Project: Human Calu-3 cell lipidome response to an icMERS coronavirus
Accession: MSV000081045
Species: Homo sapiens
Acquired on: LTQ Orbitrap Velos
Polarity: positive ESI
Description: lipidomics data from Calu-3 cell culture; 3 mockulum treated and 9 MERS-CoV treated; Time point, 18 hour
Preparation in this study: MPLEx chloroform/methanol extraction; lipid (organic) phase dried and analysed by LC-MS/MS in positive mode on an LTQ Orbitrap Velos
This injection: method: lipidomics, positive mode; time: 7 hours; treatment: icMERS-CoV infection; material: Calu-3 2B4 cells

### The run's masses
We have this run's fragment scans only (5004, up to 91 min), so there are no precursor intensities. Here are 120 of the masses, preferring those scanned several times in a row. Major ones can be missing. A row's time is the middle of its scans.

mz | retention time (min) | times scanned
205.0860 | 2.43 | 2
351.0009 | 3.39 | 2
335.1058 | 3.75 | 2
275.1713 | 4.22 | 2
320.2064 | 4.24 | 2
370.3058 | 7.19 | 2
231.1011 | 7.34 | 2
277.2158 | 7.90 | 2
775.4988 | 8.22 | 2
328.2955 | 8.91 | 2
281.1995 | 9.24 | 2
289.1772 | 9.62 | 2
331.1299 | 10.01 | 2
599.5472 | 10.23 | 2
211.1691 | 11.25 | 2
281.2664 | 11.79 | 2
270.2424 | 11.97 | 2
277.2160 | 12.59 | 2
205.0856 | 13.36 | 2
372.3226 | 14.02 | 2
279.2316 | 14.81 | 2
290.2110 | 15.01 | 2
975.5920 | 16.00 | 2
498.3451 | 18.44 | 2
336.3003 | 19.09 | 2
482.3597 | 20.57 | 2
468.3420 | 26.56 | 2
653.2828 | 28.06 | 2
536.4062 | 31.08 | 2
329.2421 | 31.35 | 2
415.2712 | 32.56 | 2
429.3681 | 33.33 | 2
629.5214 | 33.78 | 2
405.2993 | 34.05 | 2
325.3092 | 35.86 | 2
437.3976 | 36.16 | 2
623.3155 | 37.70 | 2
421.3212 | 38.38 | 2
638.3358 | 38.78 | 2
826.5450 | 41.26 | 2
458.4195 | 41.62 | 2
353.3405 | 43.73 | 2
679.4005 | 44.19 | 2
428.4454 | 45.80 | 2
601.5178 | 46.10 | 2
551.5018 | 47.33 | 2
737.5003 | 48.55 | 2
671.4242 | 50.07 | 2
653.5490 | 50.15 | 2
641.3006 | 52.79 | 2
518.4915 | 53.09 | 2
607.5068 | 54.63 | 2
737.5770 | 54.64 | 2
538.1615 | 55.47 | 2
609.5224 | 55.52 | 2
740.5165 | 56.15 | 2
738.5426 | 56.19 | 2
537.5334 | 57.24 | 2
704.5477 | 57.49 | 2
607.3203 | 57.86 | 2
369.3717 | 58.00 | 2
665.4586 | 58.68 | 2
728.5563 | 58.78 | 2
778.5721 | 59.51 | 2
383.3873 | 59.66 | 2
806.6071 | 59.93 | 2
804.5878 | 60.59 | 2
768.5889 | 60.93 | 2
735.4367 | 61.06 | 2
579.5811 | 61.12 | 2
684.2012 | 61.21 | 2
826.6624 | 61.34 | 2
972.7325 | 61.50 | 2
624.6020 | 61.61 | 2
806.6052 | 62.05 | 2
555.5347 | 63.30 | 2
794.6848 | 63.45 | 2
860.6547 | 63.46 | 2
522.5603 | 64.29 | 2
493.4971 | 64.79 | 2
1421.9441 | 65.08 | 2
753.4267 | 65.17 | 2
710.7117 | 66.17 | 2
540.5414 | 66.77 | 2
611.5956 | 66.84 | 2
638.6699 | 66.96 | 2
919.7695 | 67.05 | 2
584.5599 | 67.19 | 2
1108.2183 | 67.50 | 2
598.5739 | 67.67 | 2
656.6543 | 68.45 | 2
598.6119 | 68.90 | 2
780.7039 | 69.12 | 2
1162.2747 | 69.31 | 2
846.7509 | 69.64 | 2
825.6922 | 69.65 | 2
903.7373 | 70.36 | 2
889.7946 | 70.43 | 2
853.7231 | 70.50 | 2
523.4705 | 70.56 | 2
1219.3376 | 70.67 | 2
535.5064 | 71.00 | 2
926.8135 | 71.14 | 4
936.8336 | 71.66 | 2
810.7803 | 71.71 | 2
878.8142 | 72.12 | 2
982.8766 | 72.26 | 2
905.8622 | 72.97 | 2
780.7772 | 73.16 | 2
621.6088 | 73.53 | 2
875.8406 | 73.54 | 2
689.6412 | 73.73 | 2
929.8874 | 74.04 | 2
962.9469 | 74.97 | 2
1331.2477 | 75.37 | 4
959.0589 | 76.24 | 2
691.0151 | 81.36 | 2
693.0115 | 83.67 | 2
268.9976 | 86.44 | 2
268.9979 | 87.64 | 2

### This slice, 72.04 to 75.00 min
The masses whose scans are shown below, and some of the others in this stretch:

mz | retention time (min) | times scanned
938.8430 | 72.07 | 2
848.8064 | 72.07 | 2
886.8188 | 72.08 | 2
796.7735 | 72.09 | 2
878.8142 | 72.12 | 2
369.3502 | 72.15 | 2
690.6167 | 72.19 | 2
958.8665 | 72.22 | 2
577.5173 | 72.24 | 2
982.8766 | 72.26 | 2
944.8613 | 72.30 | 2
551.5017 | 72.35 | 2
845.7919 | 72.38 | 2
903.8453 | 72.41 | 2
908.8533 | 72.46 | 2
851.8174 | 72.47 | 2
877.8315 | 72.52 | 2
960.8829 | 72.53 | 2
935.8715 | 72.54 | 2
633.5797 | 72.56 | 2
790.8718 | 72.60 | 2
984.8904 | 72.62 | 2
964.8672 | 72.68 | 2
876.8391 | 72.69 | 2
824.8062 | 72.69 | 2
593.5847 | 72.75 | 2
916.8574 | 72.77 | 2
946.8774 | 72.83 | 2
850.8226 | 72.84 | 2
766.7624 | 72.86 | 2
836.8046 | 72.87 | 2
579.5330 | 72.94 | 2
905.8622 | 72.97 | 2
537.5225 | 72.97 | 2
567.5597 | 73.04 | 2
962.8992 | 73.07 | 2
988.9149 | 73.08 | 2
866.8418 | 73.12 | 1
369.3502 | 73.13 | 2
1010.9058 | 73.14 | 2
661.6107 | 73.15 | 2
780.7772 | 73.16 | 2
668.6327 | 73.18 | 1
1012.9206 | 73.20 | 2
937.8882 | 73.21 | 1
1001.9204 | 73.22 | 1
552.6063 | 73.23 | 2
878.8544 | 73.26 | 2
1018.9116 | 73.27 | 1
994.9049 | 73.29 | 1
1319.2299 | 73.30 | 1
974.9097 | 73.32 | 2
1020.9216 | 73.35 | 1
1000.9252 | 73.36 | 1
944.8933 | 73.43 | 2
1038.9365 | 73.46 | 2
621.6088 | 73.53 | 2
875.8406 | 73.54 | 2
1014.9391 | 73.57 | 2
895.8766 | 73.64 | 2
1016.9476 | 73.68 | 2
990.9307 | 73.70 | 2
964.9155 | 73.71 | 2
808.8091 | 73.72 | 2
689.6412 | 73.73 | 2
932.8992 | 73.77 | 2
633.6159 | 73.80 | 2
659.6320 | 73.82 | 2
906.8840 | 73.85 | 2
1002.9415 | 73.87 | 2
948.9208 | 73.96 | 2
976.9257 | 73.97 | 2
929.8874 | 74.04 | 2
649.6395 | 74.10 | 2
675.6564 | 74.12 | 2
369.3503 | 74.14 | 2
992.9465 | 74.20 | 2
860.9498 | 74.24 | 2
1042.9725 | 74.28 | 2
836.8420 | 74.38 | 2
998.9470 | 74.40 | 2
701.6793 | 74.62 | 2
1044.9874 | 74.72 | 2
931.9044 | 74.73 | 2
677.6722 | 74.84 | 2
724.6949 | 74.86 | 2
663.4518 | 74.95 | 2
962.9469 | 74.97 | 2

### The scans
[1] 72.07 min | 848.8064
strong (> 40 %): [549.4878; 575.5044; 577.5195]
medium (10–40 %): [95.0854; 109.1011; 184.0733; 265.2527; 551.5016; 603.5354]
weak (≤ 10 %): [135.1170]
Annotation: Best ion formula, uncertain: C54H106NO5+.
Peaks:
  95.0854 = C7H11+
  109.1011 = C8H13+
  135.1170 = C10H15+
  265.2527 = C18H33O+
  549.4878 = C35H65O4+
  577.5195 = C37H69O4+

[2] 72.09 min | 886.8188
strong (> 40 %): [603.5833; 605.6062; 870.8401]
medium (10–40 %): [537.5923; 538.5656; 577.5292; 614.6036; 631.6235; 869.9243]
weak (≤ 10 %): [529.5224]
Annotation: Best ion formula, uncertain: C57H108NO5+. This scan alone may not settle the call.

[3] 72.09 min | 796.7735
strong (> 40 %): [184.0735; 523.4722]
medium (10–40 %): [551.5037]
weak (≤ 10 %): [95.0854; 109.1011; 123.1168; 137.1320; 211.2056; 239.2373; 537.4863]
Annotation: By mass alone: 109.1011 C8H13+, 95.0854 C7H11+. No formula scored well. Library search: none.

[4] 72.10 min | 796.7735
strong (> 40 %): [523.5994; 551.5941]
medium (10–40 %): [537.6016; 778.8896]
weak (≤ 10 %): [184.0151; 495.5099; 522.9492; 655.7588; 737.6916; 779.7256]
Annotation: Best ion formula, uncertain: C50H102NO5+. This scan alone may not settle the call.

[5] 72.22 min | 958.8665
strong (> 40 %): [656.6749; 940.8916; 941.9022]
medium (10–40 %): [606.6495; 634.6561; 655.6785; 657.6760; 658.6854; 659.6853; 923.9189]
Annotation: Best ion formula, uncertain: C61H114NO6+. What was isolated is the M+2 isotope of that ion.

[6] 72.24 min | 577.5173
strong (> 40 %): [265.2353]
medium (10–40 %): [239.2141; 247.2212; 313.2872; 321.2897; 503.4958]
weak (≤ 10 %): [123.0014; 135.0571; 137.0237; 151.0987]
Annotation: The ion is C37H69O4+. This scan alone may not settle the call. Some main peaks are unassigned, so the spectrum may be mixed.

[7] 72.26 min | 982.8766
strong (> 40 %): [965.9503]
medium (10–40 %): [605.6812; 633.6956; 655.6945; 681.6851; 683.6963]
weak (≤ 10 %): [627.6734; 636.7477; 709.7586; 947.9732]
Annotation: Best ion formula, uncertain: C63H116NO6+. This scan alone may not settle the call.

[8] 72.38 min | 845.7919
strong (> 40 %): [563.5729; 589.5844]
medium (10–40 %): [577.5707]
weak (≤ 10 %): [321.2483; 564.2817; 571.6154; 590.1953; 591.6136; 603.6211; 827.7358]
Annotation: Best ion formula, uncertain: C55H105O5+. This scan alone may not settle the call. Some main peaks are unassigned, so the spectrum may be mixed.

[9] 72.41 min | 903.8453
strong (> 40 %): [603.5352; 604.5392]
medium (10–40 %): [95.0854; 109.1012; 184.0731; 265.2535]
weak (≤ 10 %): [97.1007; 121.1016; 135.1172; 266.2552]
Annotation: By mass alone: 135.1172 C10H15+, 121.1016 C9H13+, 109.1012 C8H13+, 97.1007 C7H13+, 95.0854 C7H11+. No formula scored well. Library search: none.

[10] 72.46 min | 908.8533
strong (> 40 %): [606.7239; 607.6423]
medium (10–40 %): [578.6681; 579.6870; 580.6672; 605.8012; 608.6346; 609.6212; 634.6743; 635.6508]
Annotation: The ion is C57H112NO6+. What was isolated is the M+2 isotope of that ion.

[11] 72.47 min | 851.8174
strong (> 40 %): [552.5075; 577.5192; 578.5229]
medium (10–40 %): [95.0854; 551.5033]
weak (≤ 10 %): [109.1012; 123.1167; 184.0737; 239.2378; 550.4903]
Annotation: By mass alone: 123.1167 C9H15+, 109.1012 C8H13+, 95.0854 C7H11+. No formula scored well. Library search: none.

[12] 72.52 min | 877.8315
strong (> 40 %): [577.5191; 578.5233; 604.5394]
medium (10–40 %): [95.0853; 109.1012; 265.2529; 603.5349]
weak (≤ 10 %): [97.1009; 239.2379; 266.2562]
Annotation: By mass alone: 109.1012 C8H13+, 97.1009 C7H13+, 95.0853 C7H11+. No formula scored well. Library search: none.

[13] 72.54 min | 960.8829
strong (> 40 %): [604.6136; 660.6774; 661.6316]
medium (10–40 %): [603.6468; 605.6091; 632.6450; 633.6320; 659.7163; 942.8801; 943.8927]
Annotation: Best ion formula, uncertain: C61H116NO6+. What was isolated is the M+2 isotope of that ion. Estimated probability 0.72.

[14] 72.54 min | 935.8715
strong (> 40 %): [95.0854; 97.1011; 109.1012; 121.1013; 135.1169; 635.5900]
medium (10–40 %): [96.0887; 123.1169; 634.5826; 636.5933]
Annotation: By mass alone: 135.1169 C10H15+, 123.1169 C9H15+, 121.1013 C9H13+, 109.1012 C8H13+, 97.1011 C7H13+, 95.0854 C7H11+. No formula scored well. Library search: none.

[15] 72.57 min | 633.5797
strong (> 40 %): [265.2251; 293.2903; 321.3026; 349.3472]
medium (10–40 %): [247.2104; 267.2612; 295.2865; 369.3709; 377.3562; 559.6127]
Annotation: Best ion formula, uncertain: C41H77O4+. This scan alone may not settle the call. Some main peaks are unassigned, so the spectrum may be mixed.

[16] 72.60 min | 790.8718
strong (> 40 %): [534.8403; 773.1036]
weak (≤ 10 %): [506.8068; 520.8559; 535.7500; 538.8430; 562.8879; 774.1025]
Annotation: Best ion formula, uncertain: C54H112NO+. This scan alone may not settle the call.

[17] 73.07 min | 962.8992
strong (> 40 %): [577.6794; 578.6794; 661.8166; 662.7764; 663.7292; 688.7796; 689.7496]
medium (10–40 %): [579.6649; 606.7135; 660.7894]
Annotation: Best ion formula, uncertain: C61H118NO6+. What was isolated is the M+2 isotope of that ion.

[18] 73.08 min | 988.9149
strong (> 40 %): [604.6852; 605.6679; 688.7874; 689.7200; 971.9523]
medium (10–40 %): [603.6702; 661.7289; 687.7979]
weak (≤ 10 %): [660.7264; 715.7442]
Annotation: Best ion formula, uncertain: C63H120NO6+. What was isolated is the M+2 isotope of that ion.

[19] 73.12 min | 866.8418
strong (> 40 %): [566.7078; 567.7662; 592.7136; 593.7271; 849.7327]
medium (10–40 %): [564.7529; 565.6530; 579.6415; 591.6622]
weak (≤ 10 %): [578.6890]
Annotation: Best ion formula, uncertain: C55H110NO5+. What was isolated is the M+2 isotope of that ion.

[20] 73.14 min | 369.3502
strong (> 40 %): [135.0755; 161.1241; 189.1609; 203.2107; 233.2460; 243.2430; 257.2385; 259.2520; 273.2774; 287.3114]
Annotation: Best ion formula, uncertain: C27H45+. This scan alone may not settle the call. Some main peaks are unassigned, so the spectrum may be mixed.

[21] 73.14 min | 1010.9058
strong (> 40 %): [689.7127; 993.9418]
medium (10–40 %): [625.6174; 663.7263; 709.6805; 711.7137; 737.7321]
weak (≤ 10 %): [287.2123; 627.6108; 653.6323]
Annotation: Best ion formula, uncertain: C65H120NO6+. This scan alone may not settle the call.

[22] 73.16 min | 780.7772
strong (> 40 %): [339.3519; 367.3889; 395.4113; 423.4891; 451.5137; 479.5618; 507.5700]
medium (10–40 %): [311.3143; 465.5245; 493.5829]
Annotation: A weak lead: Cer 50:0;O3, C50H101NO4, [M+H]+.

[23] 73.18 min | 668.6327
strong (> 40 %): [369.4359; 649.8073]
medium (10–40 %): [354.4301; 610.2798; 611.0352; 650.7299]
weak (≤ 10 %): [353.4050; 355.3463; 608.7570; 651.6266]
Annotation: Best ion formula, uncertain: C45H82NO2+.

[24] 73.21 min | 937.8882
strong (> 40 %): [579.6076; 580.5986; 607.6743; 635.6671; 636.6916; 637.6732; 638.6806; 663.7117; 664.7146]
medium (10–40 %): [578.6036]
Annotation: Best ion formula, uncertain: C58H117N2O6+. This ion alone may not settle the call. Estimated probability 0.84.
Peaks:
  579.6076 = C39H79O2+
  607.6743 = C42H87O+
  638.6806 = C42H88NO2+
  663.7117 = C44H91N2O+

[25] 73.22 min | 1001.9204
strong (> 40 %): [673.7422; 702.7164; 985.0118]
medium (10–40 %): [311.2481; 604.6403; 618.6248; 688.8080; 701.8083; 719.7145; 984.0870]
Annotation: Best ion formula, uncertain: C63H121N2O6+. This ion alone may not settle the call.

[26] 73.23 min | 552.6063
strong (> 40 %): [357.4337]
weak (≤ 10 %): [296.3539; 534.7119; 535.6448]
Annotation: Best ion formula, uncertain: C37H78NO+.

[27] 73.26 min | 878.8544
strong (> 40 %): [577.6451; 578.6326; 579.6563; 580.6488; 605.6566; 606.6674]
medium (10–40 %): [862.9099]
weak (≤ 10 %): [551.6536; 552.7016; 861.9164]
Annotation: Best ion formula, uncertain: C56H112NO5+. This scan alone may not settle the call.

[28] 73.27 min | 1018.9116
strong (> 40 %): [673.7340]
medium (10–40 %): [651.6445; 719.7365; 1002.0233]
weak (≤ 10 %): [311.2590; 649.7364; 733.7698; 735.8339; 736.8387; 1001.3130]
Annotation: Best ion formula, uncertain: C67H120NO5+. This scan alone may not settle the call.

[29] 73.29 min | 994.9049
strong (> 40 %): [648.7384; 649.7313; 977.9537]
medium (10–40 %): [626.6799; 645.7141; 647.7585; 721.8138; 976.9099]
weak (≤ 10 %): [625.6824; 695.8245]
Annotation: Best ion formula, uncertain: C65H118NO5+. What was isolated is the M+2 isotope of that ion.

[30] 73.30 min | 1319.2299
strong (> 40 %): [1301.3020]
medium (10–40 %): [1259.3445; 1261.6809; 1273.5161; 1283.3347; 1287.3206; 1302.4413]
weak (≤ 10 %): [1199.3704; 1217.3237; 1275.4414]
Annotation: The ion is C90H160NO4+. This ion alone may not settle the call.

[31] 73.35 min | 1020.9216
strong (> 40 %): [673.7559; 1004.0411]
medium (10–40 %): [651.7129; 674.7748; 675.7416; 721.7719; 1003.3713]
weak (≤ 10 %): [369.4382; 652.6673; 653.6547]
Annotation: Best ion formula, uncertain: C67H120NO5+. What was isolated is the M+2 isotope of that ion.

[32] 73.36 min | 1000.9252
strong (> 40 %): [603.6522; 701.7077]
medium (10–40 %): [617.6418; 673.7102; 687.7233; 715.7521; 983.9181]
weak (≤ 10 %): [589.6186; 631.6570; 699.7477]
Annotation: Best ion formula, uncertain: C64H122NO6+. Estimated probability 0.80.

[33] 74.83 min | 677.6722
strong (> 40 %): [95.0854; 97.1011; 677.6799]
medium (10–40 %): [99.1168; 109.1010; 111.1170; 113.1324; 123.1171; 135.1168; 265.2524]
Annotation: By mass alone: 135.1168 C10H15+, 123.1171 C9H15+, 113.1324 C8H17+, 111.1170 C8H15+, 109.1010 C8H13+, 99.1168 C7H15+, 97.1011 C7H13+, 95.0854 C7H11+. No formula scored well. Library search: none.

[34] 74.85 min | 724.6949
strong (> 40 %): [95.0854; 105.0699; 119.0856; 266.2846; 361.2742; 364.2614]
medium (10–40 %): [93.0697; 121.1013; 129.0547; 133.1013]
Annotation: Best ion formula, uncertain: C49H90NO2+. This scan alone may not settle the call. Estimated probability 0.72.
Peaks:
  93.0697 = C7H9+
  95.0854 = C7H11+
  105.0699 = C8H9+
  119.0856 = C9H11+
  121.1013 = C9H13+
  133.1013 = C10H13+
  266.2846 = C18H36N+

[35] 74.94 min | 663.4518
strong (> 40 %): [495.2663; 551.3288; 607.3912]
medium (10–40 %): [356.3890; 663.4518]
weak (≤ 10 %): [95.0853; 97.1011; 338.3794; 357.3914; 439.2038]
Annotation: [M+H]+ of C42H63O4P; best candidate, uncertain: Tris(2,4-di-tert-butylphenyl)phosphate, CC(C)(C)c1ccc(OP(=O)(Oc2ccc(C(C)(C)C)cc2C(C)(C)C)Oc2ccc(C(C)(C)C)cc2C(C)(C)C)c(C(C)(C)C)c1. Estimated probability 0.65.
Peaks:
  97.1011 = C7H13+
  439.2038 = C26H32O4P+
  495.2663 = C30H40O4P+
  551.3288 = C34H48O4P+
  607.3912 = C38H56O4P+
  663.4518 = C42H64O4P+ precursor
Structure candidates for C42H63O4P [M+H]+, most likely first:
  Tris(2,4-di-tert-butylphenyl)phosphate, CC(C)(C)c1ccc(OP(=O)(Oc2ccc(C(C)(C)C)cc2C(C)(C)C)Oc2ccc(C(C)(C)C)cc2C(C)(C)C)c(C(C)(C)C)c1 (0.65)
  other (0.35)

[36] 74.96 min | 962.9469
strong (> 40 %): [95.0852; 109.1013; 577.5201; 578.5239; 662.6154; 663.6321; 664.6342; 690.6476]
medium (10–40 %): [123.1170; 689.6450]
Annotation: Best ion formula, uncertain: C62H124NO5+. This scan alone may not settle the call.

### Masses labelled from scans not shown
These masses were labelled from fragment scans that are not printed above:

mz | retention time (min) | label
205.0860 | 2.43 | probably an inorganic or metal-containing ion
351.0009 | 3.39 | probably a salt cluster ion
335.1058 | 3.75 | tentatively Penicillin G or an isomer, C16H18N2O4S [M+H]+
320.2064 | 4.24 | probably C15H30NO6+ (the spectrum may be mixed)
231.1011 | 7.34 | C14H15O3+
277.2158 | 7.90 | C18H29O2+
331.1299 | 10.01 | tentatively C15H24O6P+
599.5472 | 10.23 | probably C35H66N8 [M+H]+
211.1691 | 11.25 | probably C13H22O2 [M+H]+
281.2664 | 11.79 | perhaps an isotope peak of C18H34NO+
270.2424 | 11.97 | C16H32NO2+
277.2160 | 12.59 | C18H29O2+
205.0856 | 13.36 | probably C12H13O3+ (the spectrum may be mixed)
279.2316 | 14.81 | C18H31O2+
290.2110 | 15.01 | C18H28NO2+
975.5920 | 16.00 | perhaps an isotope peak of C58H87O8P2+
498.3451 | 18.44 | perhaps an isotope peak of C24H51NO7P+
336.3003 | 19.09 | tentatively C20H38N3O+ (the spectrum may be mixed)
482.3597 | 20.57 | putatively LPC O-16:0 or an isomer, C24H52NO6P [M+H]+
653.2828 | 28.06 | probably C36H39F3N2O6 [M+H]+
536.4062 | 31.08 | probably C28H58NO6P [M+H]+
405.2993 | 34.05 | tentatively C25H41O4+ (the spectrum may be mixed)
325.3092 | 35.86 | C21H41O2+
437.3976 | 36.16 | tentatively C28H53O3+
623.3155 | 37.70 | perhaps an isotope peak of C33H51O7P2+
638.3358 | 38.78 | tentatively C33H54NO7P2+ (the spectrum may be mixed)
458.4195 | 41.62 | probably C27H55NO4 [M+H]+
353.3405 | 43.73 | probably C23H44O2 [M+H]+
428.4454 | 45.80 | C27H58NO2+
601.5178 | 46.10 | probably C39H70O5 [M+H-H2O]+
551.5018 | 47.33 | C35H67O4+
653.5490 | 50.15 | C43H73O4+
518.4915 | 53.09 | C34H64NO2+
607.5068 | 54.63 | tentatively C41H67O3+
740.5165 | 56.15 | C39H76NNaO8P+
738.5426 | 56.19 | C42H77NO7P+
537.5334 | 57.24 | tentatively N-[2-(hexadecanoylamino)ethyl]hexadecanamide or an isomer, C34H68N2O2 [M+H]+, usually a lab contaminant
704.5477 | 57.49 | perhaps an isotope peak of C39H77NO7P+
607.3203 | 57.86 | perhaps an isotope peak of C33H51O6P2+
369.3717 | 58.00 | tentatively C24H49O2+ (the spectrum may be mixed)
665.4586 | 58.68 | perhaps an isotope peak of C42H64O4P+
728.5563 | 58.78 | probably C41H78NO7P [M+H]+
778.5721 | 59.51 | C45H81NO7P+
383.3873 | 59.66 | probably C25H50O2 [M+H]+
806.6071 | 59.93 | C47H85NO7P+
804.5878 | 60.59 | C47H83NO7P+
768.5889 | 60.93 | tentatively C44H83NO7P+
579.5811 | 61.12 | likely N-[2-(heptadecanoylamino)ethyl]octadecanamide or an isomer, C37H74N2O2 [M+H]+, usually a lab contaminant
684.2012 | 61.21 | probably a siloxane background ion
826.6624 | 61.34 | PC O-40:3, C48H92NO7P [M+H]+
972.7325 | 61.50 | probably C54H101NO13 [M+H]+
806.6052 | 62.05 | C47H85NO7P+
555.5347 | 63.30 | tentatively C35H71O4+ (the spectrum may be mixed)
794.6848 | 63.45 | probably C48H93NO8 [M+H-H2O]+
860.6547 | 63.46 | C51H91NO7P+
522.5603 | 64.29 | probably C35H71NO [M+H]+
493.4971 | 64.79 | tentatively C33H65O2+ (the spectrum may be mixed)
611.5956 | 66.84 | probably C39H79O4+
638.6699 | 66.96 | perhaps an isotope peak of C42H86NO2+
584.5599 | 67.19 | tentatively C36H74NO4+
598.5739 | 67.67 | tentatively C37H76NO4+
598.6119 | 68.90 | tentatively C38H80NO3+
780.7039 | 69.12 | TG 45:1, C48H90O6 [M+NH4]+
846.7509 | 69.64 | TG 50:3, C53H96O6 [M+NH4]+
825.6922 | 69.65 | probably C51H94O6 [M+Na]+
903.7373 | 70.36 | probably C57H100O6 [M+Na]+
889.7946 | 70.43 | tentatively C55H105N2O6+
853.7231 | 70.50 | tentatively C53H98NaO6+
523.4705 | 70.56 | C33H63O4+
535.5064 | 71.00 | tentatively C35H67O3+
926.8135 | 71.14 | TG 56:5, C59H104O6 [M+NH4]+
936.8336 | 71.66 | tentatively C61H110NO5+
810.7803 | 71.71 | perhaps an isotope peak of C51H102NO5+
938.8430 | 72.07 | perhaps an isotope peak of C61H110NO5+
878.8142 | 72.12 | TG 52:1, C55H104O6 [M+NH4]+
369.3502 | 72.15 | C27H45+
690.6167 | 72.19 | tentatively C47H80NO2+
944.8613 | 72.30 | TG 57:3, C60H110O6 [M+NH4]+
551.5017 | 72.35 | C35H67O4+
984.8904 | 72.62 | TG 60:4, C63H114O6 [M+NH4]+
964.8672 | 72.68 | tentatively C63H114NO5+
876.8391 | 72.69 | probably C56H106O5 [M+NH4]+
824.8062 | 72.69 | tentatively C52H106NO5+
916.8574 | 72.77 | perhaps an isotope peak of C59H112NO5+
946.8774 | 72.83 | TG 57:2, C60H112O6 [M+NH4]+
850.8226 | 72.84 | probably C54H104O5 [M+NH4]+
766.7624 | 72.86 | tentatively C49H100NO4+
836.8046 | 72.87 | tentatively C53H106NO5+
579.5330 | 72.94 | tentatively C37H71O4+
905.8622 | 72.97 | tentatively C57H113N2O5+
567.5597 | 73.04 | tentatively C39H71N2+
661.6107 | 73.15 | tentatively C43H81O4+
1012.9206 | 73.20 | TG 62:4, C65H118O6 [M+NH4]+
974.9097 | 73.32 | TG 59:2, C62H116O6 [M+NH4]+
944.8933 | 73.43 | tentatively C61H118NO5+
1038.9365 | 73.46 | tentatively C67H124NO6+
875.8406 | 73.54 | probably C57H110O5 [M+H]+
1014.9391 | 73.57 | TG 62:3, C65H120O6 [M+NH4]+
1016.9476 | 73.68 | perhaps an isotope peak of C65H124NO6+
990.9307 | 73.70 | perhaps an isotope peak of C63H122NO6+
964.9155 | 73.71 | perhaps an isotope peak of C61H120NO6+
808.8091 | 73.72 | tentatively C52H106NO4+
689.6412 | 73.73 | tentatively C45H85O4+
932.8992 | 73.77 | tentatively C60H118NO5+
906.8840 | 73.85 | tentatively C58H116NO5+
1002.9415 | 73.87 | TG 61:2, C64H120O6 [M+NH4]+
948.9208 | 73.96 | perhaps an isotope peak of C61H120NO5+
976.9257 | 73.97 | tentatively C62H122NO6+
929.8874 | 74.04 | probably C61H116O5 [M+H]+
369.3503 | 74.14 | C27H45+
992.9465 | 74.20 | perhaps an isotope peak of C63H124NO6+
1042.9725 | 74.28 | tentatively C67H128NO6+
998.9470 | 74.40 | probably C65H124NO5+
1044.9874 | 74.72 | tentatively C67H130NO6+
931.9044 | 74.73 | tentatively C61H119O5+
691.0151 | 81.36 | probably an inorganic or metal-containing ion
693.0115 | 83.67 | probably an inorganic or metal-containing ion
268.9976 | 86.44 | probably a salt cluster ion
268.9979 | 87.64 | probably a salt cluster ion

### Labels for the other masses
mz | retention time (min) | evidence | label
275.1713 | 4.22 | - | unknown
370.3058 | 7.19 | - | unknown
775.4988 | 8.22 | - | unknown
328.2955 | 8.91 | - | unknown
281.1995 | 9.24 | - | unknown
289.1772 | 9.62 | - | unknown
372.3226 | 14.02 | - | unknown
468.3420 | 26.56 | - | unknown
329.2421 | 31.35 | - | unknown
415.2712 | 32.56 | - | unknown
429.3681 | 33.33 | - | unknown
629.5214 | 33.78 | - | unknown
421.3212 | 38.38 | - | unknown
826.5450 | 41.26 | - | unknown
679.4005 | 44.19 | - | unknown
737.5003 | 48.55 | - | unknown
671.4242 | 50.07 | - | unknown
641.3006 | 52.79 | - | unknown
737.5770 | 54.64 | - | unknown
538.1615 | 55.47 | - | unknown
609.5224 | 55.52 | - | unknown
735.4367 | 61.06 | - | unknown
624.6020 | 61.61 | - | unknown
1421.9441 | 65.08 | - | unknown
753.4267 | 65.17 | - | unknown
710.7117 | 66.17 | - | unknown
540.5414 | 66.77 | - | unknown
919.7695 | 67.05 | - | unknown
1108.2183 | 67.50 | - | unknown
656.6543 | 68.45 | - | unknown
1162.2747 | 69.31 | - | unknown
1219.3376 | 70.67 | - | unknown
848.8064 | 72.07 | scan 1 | tentatively C54H106NO5+
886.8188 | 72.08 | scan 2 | tentatively C57H108NO5+
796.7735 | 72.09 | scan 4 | tentatively C50H102NO5+
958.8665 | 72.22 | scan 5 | perhaps an isotope peak of C61H114NO6+
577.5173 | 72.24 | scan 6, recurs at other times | probably C37H69O4+ (the spectrum may be mixed) (perhaps background, or a peak's tail)
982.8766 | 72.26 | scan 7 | tentatively C63H116NO6+
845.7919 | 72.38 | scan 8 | tentatively C55H105O5+ (the spectrum may be mixed)
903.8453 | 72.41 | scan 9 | unknown
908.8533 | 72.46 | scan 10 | perhaps an isotope peak of C57H112NO6+
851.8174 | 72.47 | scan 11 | unknown
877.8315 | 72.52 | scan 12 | unknown
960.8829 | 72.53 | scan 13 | perhaps an isotope peak of C61H116NO6+
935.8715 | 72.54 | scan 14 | unknown
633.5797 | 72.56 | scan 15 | tentatively C41H77O4+ (the spectrum may be mixed)
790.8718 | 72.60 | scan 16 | tentatively C54H112NO+
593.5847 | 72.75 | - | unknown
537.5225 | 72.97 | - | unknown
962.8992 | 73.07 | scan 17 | perhaps an isotope peak of C61H118NO6+
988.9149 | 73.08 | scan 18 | perhaps an isotope peak of C63H120NO6+
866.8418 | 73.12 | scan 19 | perhaps an isotope peak of C55H110NO5+
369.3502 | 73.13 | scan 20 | tentatively C27H45+ (the spectrum may be mixed)
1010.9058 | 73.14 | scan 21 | tentatively C65H120NO6+
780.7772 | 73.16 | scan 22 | tentatively Cer 50:0;O3, C50H101NO4 [M+H]+
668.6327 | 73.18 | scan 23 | tentatively C45H82NO2+
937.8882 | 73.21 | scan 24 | tentatively C58H117N2O6+
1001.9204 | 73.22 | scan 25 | tentatively C63H121N2O6+
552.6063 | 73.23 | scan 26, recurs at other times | tentatively C37H78NO+ (perhaps background, or a peak's tail)
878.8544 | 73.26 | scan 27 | tentatively C56H112NO5+
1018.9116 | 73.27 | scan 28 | tentatively C67H120NO5+
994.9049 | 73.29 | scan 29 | perhaps an isotope peak of C65H118NO5+
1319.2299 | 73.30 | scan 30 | probably C90H160NO4+
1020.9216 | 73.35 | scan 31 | perhaps an isotope peak of C67H120NO5+
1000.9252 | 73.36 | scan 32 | tentatively C64H122NO6+
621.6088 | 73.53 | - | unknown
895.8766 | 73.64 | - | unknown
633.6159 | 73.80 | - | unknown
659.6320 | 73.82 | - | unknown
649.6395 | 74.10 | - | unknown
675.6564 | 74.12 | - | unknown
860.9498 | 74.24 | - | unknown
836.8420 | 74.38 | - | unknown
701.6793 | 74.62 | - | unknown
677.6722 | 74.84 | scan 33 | unknown
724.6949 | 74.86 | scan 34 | tentatively C49H90NO2+
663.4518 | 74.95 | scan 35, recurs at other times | tentatively Tris(2,4-di-tert-butylphenyl)phosphate, C42H63O4P [M+H]+, usually a lab contaminant (perhaps background, or a peak's tail)
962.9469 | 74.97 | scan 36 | tentatively C62H124NO5+
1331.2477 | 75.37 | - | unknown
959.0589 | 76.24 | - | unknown